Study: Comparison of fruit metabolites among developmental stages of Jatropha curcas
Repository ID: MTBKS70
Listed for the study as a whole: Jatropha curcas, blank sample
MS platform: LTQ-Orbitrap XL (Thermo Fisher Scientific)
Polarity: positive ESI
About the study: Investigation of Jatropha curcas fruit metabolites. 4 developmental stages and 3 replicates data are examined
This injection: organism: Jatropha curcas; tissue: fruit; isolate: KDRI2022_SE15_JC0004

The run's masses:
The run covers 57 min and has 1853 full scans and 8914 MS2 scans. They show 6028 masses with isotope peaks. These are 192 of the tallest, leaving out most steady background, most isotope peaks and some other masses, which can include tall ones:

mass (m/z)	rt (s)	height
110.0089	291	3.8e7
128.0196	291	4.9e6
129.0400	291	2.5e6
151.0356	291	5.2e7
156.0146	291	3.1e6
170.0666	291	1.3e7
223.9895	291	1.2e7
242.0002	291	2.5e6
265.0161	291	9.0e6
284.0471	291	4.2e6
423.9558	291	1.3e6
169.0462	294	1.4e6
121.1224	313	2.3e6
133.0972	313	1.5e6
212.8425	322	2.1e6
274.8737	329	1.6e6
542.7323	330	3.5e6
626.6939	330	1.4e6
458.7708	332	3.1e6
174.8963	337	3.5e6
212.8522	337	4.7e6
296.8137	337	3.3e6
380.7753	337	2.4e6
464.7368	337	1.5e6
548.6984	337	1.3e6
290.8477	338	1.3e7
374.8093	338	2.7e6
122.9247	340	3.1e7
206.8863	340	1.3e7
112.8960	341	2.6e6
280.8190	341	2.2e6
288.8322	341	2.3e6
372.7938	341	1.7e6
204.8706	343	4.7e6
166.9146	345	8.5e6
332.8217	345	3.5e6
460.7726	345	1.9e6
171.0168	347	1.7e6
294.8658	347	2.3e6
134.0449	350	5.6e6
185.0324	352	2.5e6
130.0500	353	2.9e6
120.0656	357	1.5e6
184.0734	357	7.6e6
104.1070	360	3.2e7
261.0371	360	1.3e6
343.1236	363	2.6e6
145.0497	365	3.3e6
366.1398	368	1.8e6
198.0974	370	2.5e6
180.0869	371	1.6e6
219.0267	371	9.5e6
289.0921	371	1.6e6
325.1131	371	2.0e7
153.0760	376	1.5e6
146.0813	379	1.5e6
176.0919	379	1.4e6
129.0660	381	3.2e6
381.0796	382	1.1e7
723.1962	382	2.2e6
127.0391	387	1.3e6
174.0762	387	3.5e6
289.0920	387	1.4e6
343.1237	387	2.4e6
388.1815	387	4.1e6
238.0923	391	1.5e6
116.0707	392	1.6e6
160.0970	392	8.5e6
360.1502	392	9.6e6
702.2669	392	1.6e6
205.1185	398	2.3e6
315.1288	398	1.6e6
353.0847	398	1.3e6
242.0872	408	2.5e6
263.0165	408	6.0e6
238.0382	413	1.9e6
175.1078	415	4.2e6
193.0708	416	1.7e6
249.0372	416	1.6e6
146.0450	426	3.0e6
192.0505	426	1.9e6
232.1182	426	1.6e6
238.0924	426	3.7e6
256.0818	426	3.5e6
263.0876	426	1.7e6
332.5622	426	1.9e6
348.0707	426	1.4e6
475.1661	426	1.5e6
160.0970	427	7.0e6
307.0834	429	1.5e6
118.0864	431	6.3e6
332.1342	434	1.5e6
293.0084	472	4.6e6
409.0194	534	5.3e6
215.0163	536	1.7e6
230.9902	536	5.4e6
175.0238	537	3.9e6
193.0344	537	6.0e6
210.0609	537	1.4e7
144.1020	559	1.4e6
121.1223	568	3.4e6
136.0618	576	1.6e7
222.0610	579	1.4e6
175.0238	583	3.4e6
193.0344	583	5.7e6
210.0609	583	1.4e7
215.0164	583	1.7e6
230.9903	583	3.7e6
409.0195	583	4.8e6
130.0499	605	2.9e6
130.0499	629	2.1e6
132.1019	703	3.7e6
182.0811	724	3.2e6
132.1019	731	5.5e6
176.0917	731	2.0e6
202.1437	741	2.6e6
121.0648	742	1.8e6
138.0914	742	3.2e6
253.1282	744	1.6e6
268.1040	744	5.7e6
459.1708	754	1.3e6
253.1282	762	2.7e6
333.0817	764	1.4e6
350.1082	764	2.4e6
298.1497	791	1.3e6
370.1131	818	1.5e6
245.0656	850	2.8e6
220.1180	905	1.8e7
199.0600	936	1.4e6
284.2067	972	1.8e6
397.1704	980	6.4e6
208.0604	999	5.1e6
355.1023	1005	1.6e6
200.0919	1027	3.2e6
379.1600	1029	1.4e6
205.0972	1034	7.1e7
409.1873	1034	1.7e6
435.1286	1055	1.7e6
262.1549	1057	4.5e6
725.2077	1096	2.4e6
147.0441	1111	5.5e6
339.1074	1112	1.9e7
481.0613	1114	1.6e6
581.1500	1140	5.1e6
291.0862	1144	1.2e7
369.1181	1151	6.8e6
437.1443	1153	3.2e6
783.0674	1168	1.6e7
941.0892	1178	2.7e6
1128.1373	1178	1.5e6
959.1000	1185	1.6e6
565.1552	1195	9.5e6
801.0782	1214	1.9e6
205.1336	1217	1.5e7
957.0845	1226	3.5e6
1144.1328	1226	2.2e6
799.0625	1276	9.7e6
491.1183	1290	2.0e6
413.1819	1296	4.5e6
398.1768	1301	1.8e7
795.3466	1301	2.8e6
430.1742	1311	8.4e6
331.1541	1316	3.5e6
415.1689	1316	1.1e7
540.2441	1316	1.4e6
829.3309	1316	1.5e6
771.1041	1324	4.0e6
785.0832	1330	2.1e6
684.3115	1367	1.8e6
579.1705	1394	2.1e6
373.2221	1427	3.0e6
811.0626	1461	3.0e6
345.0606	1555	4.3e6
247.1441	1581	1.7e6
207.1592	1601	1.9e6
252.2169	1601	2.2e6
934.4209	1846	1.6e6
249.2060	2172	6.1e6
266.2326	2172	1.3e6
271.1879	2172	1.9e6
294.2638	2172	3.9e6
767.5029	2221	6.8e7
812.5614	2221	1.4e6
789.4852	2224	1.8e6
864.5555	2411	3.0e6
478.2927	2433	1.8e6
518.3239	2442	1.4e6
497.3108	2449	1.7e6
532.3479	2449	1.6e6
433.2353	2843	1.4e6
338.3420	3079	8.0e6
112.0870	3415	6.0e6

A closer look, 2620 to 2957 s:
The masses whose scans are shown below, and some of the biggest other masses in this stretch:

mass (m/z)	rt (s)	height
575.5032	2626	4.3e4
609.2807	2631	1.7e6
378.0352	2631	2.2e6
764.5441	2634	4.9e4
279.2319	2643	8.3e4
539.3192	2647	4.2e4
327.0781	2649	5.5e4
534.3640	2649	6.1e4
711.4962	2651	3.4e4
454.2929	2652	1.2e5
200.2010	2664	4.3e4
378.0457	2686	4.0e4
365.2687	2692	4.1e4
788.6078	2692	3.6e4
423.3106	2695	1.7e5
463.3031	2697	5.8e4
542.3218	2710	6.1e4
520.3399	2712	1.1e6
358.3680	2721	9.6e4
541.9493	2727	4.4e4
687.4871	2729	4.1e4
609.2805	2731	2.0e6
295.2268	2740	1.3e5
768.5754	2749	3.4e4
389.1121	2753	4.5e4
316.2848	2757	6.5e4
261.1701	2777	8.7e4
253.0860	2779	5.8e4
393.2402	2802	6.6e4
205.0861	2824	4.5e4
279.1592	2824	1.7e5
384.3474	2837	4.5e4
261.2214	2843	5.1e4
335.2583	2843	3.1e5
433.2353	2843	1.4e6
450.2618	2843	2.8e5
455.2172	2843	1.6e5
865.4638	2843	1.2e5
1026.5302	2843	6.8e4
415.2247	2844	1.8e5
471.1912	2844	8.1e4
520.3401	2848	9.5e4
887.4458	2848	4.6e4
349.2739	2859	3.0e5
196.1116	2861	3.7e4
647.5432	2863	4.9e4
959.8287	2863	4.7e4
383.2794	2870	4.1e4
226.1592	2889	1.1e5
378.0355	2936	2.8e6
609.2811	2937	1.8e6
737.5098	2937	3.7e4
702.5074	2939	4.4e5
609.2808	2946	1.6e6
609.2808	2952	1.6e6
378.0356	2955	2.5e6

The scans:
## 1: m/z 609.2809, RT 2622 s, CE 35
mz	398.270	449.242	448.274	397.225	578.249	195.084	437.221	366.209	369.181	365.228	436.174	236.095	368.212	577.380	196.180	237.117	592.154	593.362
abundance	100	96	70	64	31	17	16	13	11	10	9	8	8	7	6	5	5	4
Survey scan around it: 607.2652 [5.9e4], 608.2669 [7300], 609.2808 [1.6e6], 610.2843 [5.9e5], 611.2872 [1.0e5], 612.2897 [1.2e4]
[M+H]+ of C33H40N2O9; best candidate, uncertain: Reserpine, COC(=O)C1C2CC3c4[nH]c5cc(OC)ccc5c4CCN3CC2CC(OC(=O)c2cc(OC)c(OC)c(OC)c2)C1OC. A better scan would help confirm this. (p = 0.52).
Assigned peaks: m/z 366.209 C23H28NO3+; m/z 369.181 C21H25N2O4+; m/z 398.270 C25H36NO3+; m/z 436.174 C25H26NO6+; m/z 449.242 C27H33N2O4+
Chance of each structure for C33H40N2O9 [M+H]+: Reserpine, COC(=O)C1C2CC3c4[nH]c5cc(OC)ccc5c4CCN3CC2CC(OC(=O)c2cc(OC)c(OC)c(OC)c2)C1OC (52%); Methoserpidine, COC(=O)C1C2CC3c4[nH]c5ccc(OC)cc5c4CCN3CC2CC(OC(=O)c2cc(OC)c(OC)c(OC)c2)C1OC (15%); COC(=O)C1=C(OC)C(OC(=O)c2cc(OC)c(OC)c(OC)c2)CC2CN3CCC4c5ccc(OC)cc5NC4C3CC12 (5%); other (28%)

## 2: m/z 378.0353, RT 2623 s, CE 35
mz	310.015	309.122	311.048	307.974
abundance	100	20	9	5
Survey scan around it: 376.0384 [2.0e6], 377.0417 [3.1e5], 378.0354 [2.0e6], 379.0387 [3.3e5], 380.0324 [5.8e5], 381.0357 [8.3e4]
Likely inorganic or metal-containing ion. A better scan would help confirm this. (p = 0.78)

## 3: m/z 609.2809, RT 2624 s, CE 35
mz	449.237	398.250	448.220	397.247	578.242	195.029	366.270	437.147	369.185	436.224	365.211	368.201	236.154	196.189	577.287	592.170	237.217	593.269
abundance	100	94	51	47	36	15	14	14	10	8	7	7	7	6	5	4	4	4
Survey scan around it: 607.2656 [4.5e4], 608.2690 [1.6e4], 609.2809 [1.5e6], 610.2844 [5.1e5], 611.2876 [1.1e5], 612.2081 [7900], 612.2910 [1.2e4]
[M+H]+ of C33H40N2O9; best candidate, uncertain: Reserpine, COC(=O)C1C2CC3c4[nH]c5cc(OC)ccc5c4CCN3CC2CC(OC(=O)c2cc(OC)c(OC)c(OC)c2)C1OC. A better scan would help confirm this. (p = 0.52).
Assigned peaks: m/z 195.029 C9H7O5+; m/z 365.211 C24H29O3+; m/z 368.201 C26H26NO+; m/z 578.242 C32H36NO9+ (loss of CH5N)
Chance of each structure for C33H40N2O9 [M+H]+: Reserpine, COC(=O)C1C2CC3c4[nH]c5cc(OC)ccc5c4CCN3CC2CC(OC(=O)c2cc(OC)c(OC)c(OC)c2)C1OC (52%); Methoserpidine, COC(=O)C1C2CC3c4[nH]c5ccc(OC)cc5c4CCN3CC2CC(OC(=O)c2cc(OC)c(OC)c(OC)c2)C1OC (19%); other (29%)

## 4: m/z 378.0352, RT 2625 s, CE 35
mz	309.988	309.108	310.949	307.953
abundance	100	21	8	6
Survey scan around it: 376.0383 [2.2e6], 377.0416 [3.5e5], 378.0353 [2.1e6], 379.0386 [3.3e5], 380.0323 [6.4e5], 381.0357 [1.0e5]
Likely inorganic or metal-containing ion. A better scan would help confirm this. (p = 0.78)

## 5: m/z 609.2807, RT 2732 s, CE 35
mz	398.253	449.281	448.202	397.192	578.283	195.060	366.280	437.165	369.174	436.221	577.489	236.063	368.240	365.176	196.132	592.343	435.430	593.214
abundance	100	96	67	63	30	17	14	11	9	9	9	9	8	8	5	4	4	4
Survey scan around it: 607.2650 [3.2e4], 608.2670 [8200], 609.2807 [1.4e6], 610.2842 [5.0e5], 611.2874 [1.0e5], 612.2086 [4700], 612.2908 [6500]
Tentative composition C33H41N2O9+. (p = 0.65).
Assigned peaks: m/z 195.060 C5H11N2O6+; m/z 196.132 C11H18NO2+; m/z 365.176 C23H25O4+; m/z 366.280 C25H36NO+; m/z 449.281 C28H37N2O3+

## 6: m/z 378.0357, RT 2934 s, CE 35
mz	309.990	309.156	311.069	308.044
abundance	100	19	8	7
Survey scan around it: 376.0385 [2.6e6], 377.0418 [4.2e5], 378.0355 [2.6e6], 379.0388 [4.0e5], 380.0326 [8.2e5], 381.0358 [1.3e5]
Likely inorganic or metal-containing ion. A better scan would help confirm this. (p = 0.78)

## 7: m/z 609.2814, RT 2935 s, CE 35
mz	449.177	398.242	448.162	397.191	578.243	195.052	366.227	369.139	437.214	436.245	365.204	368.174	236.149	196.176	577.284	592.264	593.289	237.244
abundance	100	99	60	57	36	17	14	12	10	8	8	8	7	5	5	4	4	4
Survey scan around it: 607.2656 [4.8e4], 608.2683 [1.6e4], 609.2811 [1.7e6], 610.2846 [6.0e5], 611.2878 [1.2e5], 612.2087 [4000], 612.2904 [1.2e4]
[M+H]+ of C33H40N2O9; best candidate, uncertain: Reserpine, COC(=O)C1C2CC3c4[nH]c5cc(OC)ccc5c4CCN3CC2CC(OC(=O)c2cc(OC)c(OC)c(OC)c2)C1OC. A better scan would help confirm this. (p = 0.52).
Assigned peaks: m/z 195.052 C6H11O7+; m/z 236.149 C10H22NO5+; m/z 366.227 C20H32NO5+; m/z 397.191 C26H25N2O2+; m/z 448.162 C22H26NO9+; m/z 578.243 C32H36NO9+ (loss of CH5N)
Chance of each structure for C33H40N2O9 [M+H]+: Reserpine, COC(=O)C1C2CC3c4[nH]c5cc(OC)ccc5c4CCN3CC2CC(OC(=O)c2cc(OC)c(OC)c(OC)c2)C1OC (52%); Methoserpidine, COC(=O)C1C2CC3c4[nH]c5ccc(OC)cc5c4CCN3CC2CC(OC(=O)c2cc(OC)c(OC)c(OC)c2)C1OC (17%); other (31%)

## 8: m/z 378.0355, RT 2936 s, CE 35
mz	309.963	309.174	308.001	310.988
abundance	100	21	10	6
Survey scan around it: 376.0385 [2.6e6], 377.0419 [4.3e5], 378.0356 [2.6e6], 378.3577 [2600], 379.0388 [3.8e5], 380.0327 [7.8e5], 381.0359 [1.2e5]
Likely inorganic or metal-containing ion. A better scan would help confirm this. (p = 0.78)

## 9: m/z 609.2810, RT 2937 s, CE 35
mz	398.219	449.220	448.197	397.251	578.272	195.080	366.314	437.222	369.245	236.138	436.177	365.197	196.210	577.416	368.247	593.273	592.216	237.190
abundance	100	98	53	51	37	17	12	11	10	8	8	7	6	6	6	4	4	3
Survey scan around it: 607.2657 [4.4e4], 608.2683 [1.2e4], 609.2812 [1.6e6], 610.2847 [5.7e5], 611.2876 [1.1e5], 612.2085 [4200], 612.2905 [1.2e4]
[M+H]+ of C33H40N2O9; best candidate, uncertain: Reserpine, COC(=O)C1C2CC3c4[nH]c5cc(OC)ccc5c4CCN3CC2CC(OC(=O)c2cc(OC)c(OC)c(OC)c2)C1OC. A better scan would help confirm this. (p = 0.52).
Assigned peaks: m/z 195.080 C14H11O+; m/z 365.197 C20H29O6+; m/z 398.219 C20H32NO7+; m/z 436.177 C25H26NO6+; m/z 448.197 C23H30NO8+
Chance of each structure for C33H40N2O9 [M+H]+: Reserpine, COC(=O)C1C2CC3c4[nH]c5cc(OC)ccc5c4CCN3CC2CC(OC(=O)c2cc(OC)c(OC)c(OC)c2)C1OC (52%); Methoserpidine, COC(=O)C1C2CC3c4[nH]c5ccc(OC)cc5c4CCN3CC2CC(OC(=O)c2cc(OC)c(OC)c(OC)c2)C1OC (7%); other (41%)

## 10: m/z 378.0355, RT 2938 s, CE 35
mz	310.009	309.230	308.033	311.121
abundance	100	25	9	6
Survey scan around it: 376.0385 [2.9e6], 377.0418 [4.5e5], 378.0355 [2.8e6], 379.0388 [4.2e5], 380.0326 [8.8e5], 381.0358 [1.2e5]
Likely inorganic or metal-containing ion. A better scan would help confirm this. (p = 0.78)

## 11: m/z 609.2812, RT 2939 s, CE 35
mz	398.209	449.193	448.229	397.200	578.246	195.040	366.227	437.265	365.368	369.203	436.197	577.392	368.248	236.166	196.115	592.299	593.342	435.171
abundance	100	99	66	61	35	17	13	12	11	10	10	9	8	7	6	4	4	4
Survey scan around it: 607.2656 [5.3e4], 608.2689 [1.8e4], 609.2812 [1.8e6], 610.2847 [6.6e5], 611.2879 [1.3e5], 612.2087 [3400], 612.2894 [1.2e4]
[M+H]+ of C33H40N2O9; best candidate, uncertain: Reserpine, COC(=O)C1C2CC3c4[nH]c5cc(OC)ccc5c4CCN3CC2CC(OC(=O)c2cc(OC)c(OC)c(OC)c2)C1OC. A better scan would help confirm this. (p = 0.52).
Assigned peaks: m/z 195.040 C8H7N2O4+; m/z 236.166 C14H22NO2+; m/z 366.227 C20H32NO5+; m/z 436.197 C22H30NO8+
Chance of each structure for C33H40N2O9 [M+H]+: Reserpine, COC(=O)C1C2CC3c4[nH]c5cc(OC)ccc5c4CCN3CC2CC(OC(=O)c2cc(OC)c(OC)c(OC)c2)C1OC (52%); Methoserpidine, COC(=O)C1C2CC3c4[nH]c5ccc(OC)cc5c4CCN3CC2CC(OC(=O)c2cc(OC)c(OC)c(OC)c2)C1OC (17%); other (31%)

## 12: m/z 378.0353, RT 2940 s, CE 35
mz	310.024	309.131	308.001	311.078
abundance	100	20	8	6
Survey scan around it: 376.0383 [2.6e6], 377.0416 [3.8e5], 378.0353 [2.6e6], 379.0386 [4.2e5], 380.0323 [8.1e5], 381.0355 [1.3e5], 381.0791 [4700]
Likely inorganic or metal-containing ion. A better scan would help confirm this. (p = 0.78)

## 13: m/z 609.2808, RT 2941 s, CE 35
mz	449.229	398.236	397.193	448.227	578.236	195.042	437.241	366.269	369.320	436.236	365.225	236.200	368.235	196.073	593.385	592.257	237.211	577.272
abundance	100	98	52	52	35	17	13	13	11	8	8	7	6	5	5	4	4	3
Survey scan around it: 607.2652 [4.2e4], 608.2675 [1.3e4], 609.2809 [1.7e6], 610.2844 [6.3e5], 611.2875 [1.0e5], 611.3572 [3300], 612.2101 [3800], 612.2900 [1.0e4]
[M+H]+ of C33H40N2O9; best candidate, uncertain: Reserpine, COC(=O)C1C2CC3c4[nH]c5cc(OC)ccc5c4CCN3CC2CC(OC(=O)c2cc(OC)c(OC)c(OC)c2)C1OC. A better scan would help confirm this. (p = 0.52).
Assigned peaks: m/z 195.042 C13H7O2+; m/z 236.200 C15H26NO+; m/z 368.235 C27H30N+; m/z 448.227 C31H30NO2+; m/z 578.236 C32H36NO9+ (loss of CH5N); m/z 592.257 C33H38NO9+ (loss of NH3)
Chance of each structure for C33H40N2O9 [M+H]+: Reserpine, COC(=O)C1C2CC3c4[nH]c5cc(OC)ccc5c4CCN3CC2CC(OC(=O)c2cc(OC)c(OC)c(OC)c2)C1OC (52%); Methoserpidine, COC(=O)C1C2CC3c4[nH]c5ccc(OC)cc5c4CCN3CC2CC(OC(=O)c2cc(OC)c(OC)c(OC)c2)C1OC (17%); other (31%)

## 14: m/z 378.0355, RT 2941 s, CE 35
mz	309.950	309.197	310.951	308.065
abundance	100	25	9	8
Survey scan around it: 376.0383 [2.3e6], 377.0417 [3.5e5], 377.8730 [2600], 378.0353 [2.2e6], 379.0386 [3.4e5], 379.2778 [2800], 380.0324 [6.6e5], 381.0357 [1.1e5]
Likely inorganic or metal-containing ion. A better scan would help confirm this. (p = 0.78)

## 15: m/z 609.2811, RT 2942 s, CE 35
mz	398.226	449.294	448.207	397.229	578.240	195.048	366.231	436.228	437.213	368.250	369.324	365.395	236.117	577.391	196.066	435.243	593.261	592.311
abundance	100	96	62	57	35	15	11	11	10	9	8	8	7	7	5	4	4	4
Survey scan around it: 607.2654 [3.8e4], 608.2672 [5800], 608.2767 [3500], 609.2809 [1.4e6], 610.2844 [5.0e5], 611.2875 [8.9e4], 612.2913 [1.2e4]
Tentative composition C33H41N2O9+. A better scan would help confirm this. (p = 0.88).
Assigned peaks: m/z 397.229 C27H29N2O+; m/z 435.243 C30H31N2O+; m/z 436.228 C30H30NO2+; m/z 437.213 C30H29O3+; m/z 578.240 C32H36NO9+ (loss of CH5N)

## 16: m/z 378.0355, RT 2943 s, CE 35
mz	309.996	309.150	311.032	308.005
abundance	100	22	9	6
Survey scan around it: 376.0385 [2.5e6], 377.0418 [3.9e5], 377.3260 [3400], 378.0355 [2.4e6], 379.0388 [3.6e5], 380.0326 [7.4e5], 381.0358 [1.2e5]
Likely inorganic or metal-containing ion. A better scan would help confirm this. (p = 0.78)

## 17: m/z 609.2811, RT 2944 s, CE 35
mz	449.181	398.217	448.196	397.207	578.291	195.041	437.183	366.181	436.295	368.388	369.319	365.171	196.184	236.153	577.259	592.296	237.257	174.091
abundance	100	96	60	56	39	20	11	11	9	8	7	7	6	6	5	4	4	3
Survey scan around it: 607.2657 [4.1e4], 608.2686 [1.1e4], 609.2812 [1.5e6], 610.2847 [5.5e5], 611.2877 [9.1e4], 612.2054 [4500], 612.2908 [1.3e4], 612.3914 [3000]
[M+H]+ of C33H40N2O9; best candidate, uncertain: Reserpine, COC(=O)C1C2CC3c4[nH]c5cc(OC)ccc5c4CCN3CC2CC(OC(=O)c2cc(OC)c(OC)c(OC)c2)C1OC. (p = 0.62).
Assigned peaks: m/z 195.041 C8H7N2O4+; m/z 365.171 C18H25N2O6+; m/z 398.217 C20H32NO7+; m/z 437.183 C22H29O9+; m/z 448.196 C23H30NO8+; m/z 449.181 C23H29O9+; m/z 577.259 C32H37N2O8+ (loss of CH4O)
Chance of each structure for C33H40N2O9 [M+H]+: Reserpine, COC(=O)C1C2CC3c4[nH]c5cc(OC)ccc5c4CCN3CC2CC(OC(=O)c2cc(OC)c(OC)c(OC)c2)C1OC (62%); Methoserpidine, COC(=O)C1C2CC3c4[nH]c5ccc(OC)cc5c4CCN3CC2CC(OC(=O)c2cc(OC)c(OC)c(OC)c2)C1OC (7%); other (31%)

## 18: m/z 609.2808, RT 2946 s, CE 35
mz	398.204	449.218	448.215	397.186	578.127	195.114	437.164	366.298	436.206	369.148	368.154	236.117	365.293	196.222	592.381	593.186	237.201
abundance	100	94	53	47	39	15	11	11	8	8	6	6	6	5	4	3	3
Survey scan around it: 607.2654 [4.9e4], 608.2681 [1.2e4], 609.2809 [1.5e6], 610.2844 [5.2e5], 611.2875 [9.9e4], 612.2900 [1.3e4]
[M+H]+ of C33H40N2O9; best candidate, uncertain: Reserpine, COC(=O)C1C2CC3c4[nH]c5cc(OC)ccc5c4CCN3CC2CC(OC(=O)c2cc(OC)c(OC)c(OC)c2)C1OC. A better scan would help confirm this. (p = 0.52).
Assigned peaks: m/z 195.114 C10H15N2O2+; m/z 365.293 C25H37N2+; m/z 397.186 C20H29O8+; m/z 437.164 C25H25O7+; m/z 449.218 C24H33O8+
Chance of each structure for C33H40N2O9 [M+H]+: Reserpine, COC(=O)C1C2CC3c4[nH]c5cc(OC)ccc5c4CCN3CC2CC(OC(=O)c2cc(OC)c(OC)c(OC)c2)C1OC (52%); Methoserpidine, COC(=O)C1C2CC3c4[nH]c5ccc(OC)cc5c4CCN3CC2CC(OC(=O)c2cc(OC)c(OC)c(OC)c2)C1OC (7%); other (41%)

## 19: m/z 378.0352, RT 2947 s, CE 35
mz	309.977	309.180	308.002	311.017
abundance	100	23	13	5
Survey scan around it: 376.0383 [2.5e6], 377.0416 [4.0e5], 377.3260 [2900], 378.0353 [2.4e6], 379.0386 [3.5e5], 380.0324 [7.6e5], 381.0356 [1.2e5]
Likely inorganic or metal-containing ion. A better scan would help confirm this. (p = 0.78)

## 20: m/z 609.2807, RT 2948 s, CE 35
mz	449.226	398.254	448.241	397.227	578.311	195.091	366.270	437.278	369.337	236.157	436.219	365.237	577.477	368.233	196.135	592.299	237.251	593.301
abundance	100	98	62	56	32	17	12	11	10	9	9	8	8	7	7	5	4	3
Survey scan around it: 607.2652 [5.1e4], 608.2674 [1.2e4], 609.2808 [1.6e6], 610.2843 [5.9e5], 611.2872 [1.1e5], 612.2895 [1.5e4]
Tentative composition C33H41N2O9+. A better scan would help confirm this.

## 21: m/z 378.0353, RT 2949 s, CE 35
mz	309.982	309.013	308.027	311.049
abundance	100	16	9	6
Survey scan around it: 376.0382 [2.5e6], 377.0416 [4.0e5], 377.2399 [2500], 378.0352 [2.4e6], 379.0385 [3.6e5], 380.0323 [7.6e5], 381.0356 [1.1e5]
Likely inorganic or metal-containing ion. A better scan would help confirm this. (p = 0.78)

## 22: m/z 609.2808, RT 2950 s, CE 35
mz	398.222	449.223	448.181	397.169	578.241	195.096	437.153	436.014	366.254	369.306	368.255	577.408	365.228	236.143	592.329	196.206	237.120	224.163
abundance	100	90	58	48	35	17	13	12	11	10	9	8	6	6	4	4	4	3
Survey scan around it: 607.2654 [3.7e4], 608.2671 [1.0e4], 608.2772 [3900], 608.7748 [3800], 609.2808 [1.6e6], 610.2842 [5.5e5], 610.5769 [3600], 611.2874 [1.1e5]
[M+H]+ of C33H40N2O9; best candidate, uncertain: Reserpine, COC(=O)C1C2CC3c4[nH]c5cc(OC)ccc5c4CCN3CC2CC(OC(=O)c2cc(OC)c(OC)c(OC)c2)C1OC. A better scan would help confirm this. (p = 0.52).
Assigned peaks: m/z 195.096 C6H15N2O5+; m/z 196.206 C13H26N+; m/z 236.143 C17H18N+; m/z 437.153 C20H25N2O9+; m/z 449.223 C30H29N2O2+; m/z 578.241 C32H36NO9+ (loss of CH5N)
Chance of each structure for C33H40N2O9 [M+H]+: Reserpine, COC(=O)C1C2CC3c4[nH]c5cc(OC)ccc5c4CCN3CC2CC(OC(=O)c2cc(OC)c(OC)c(OC)c2)C1OC (52%); Methoserpidine, COC(=O)C1C2CC3c4[nH]c5ccc(OC)cc5c4CCN3CC2CC(OC(=O)c2cc(OC)c(OC)c(OC)c2)C1OC (5%); other (43%)

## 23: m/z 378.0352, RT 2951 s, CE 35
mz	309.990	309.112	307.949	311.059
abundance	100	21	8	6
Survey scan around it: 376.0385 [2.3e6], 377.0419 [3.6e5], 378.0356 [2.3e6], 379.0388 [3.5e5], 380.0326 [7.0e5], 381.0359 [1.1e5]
Likely inorganic or metal-containing ion. A better scan would help confirm this. (p = 0.78)

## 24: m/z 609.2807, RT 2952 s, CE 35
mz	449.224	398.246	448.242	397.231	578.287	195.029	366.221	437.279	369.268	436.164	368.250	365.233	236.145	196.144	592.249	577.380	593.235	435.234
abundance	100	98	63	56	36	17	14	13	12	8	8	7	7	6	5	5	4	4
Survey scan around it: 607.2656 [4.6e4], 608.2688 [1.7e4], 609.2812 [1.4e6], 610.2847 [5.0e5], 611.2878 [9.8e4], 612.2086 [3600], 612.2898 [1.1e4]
[M+H]+ of C33H40N2O9; best candidate, uncertain: Reserpine, COC(=O)C1C2CC3c4[nH]c5cc(OC)ccc5c4CCN3CC2CC(OC(=O)c2cc(OC)c(OC)c(OC)c2)C1OC. A better scan would help confirm this. (p = 0.52).
Assigned peaks: m/z 195.029 C9H7O5+; m/z 236.145 C17H18N+; m/z 365.233 C21H33O5+; m/z 366.221 C27H28N+; m/z 398.246 C28H32NO+; m/z 437.279 C27H37N2O3+; m/z 449.224 C30H29N2O2+; m/z 592.249 C33H38NO9+ (loss of NH3)
Chance of each structure for C33H40N2O9 [M+H]+: Reserpine, COC(=O)C1C2CC3c4[nH]c5cc(OC)ccc5c4CCN3CC2CC(OC(=O)c2cc(OC)c(OC)c(OC)c2)C1OC (52%); Methoserpidine, COC(=O)C1C2CC3c4[nH]c5ccc(OC)cc5c4CCN3CC2CC(OC(=O)c2cc(OC)c(OC)c(OC)c2)C1OC (12%); other (36%)

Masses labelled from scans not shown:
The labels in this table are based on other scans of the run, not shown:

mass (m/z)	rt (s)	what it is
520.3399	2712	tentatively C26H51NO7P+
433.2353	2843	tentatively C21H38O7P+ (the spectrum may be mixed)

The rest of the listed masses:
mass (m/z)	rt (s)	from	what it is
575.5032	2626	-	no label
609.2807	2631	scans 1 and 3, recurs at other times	tentatively Reserpine, C33H40N2O9 [M+H]+, often an added standard (perhaps background, or a peak's tail)
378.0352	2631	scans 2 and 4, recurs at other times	probably an inorganic or metal-containing ion (perhaps background, or a peak's tail)
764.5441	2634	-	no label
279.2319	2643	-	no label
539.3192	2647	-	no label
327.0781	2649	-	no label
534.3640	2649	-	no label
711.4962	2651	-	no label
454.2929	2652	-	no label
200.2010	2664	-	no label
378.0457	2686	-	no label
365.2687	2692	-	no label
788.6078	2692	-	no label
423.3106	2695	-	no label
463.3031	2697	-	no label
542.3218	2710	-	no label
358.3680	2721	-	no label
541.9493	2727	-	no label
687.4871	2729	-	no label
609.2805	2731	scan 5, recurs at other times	tentatively C33H41N2O9+ (perhaps background, or a peak's tail)
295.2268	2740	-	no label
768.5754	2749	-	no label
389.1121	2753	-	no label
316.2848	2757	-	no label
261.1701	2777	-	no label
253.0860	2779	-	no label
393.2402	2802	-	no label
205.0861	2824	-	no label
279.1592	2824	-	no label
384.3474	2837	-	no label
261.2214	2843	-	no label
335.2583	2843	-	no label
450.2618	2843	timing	probably [M+NH4]+ of the molecule that gives 433.2353 (tentatively C21H37O7P)
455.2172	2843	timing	probably [M+Na]+ of the molecule that gives 433.2353 (tentatively C21H37O7P)
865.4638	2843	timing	probably [2M+H]+ of the molecule that gives 433.2353 (tentatively C21H37O7P)
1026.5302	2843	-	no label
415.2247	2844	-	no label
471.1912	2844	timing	probably [M+K]+ of the molecule that gives 433.2353 (tentatively C21H37O7P)
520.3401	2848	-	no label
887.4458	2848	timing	probably [2M+Na]+ of the molecule that gives 433.2353 (tentatively C21H37O7P)
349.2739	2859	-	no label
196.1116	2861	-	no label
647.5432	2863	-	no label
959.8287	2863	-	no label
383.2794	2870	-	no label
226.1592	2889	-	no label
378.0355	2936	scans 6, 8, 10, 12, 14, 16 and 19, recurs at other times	probably an inorganic or metal-containing ion (perhaps background, or a peak's tail)
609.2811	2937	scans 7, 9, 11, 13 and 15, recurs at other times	tentatively Reserpine, C33H40N2O9 [M+H]+, often an added standard (perhaps background, or a peak's tail)
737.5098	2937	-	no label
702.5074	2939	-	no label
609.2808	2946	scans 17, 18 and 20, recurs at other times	tentatively Reserpine, C33H40N2O9 [M+H]+, often an added standard (perhaps background, or a peak's tail)
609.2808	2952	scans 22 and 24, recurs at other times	tentatively Reserpine, C33H40N2O9 [M+H]+, often an added standard (perhaps background, or a peak's tail)
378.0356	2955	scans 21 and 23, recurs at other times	probably an inorganic or metal-containing ion (perhaps background, or a peak's tail)

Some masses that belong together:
- At 2843 s, 6 masses probably come from one molecule, C21H37O7P: 433.2353 [M+H]+, 455.2172 [M+Na]+, 450.2618 [M+NH4]+, 471.1912 [M+K]+, 865.4638 [2M+H]+ and 887.4458 [2M+Na]+.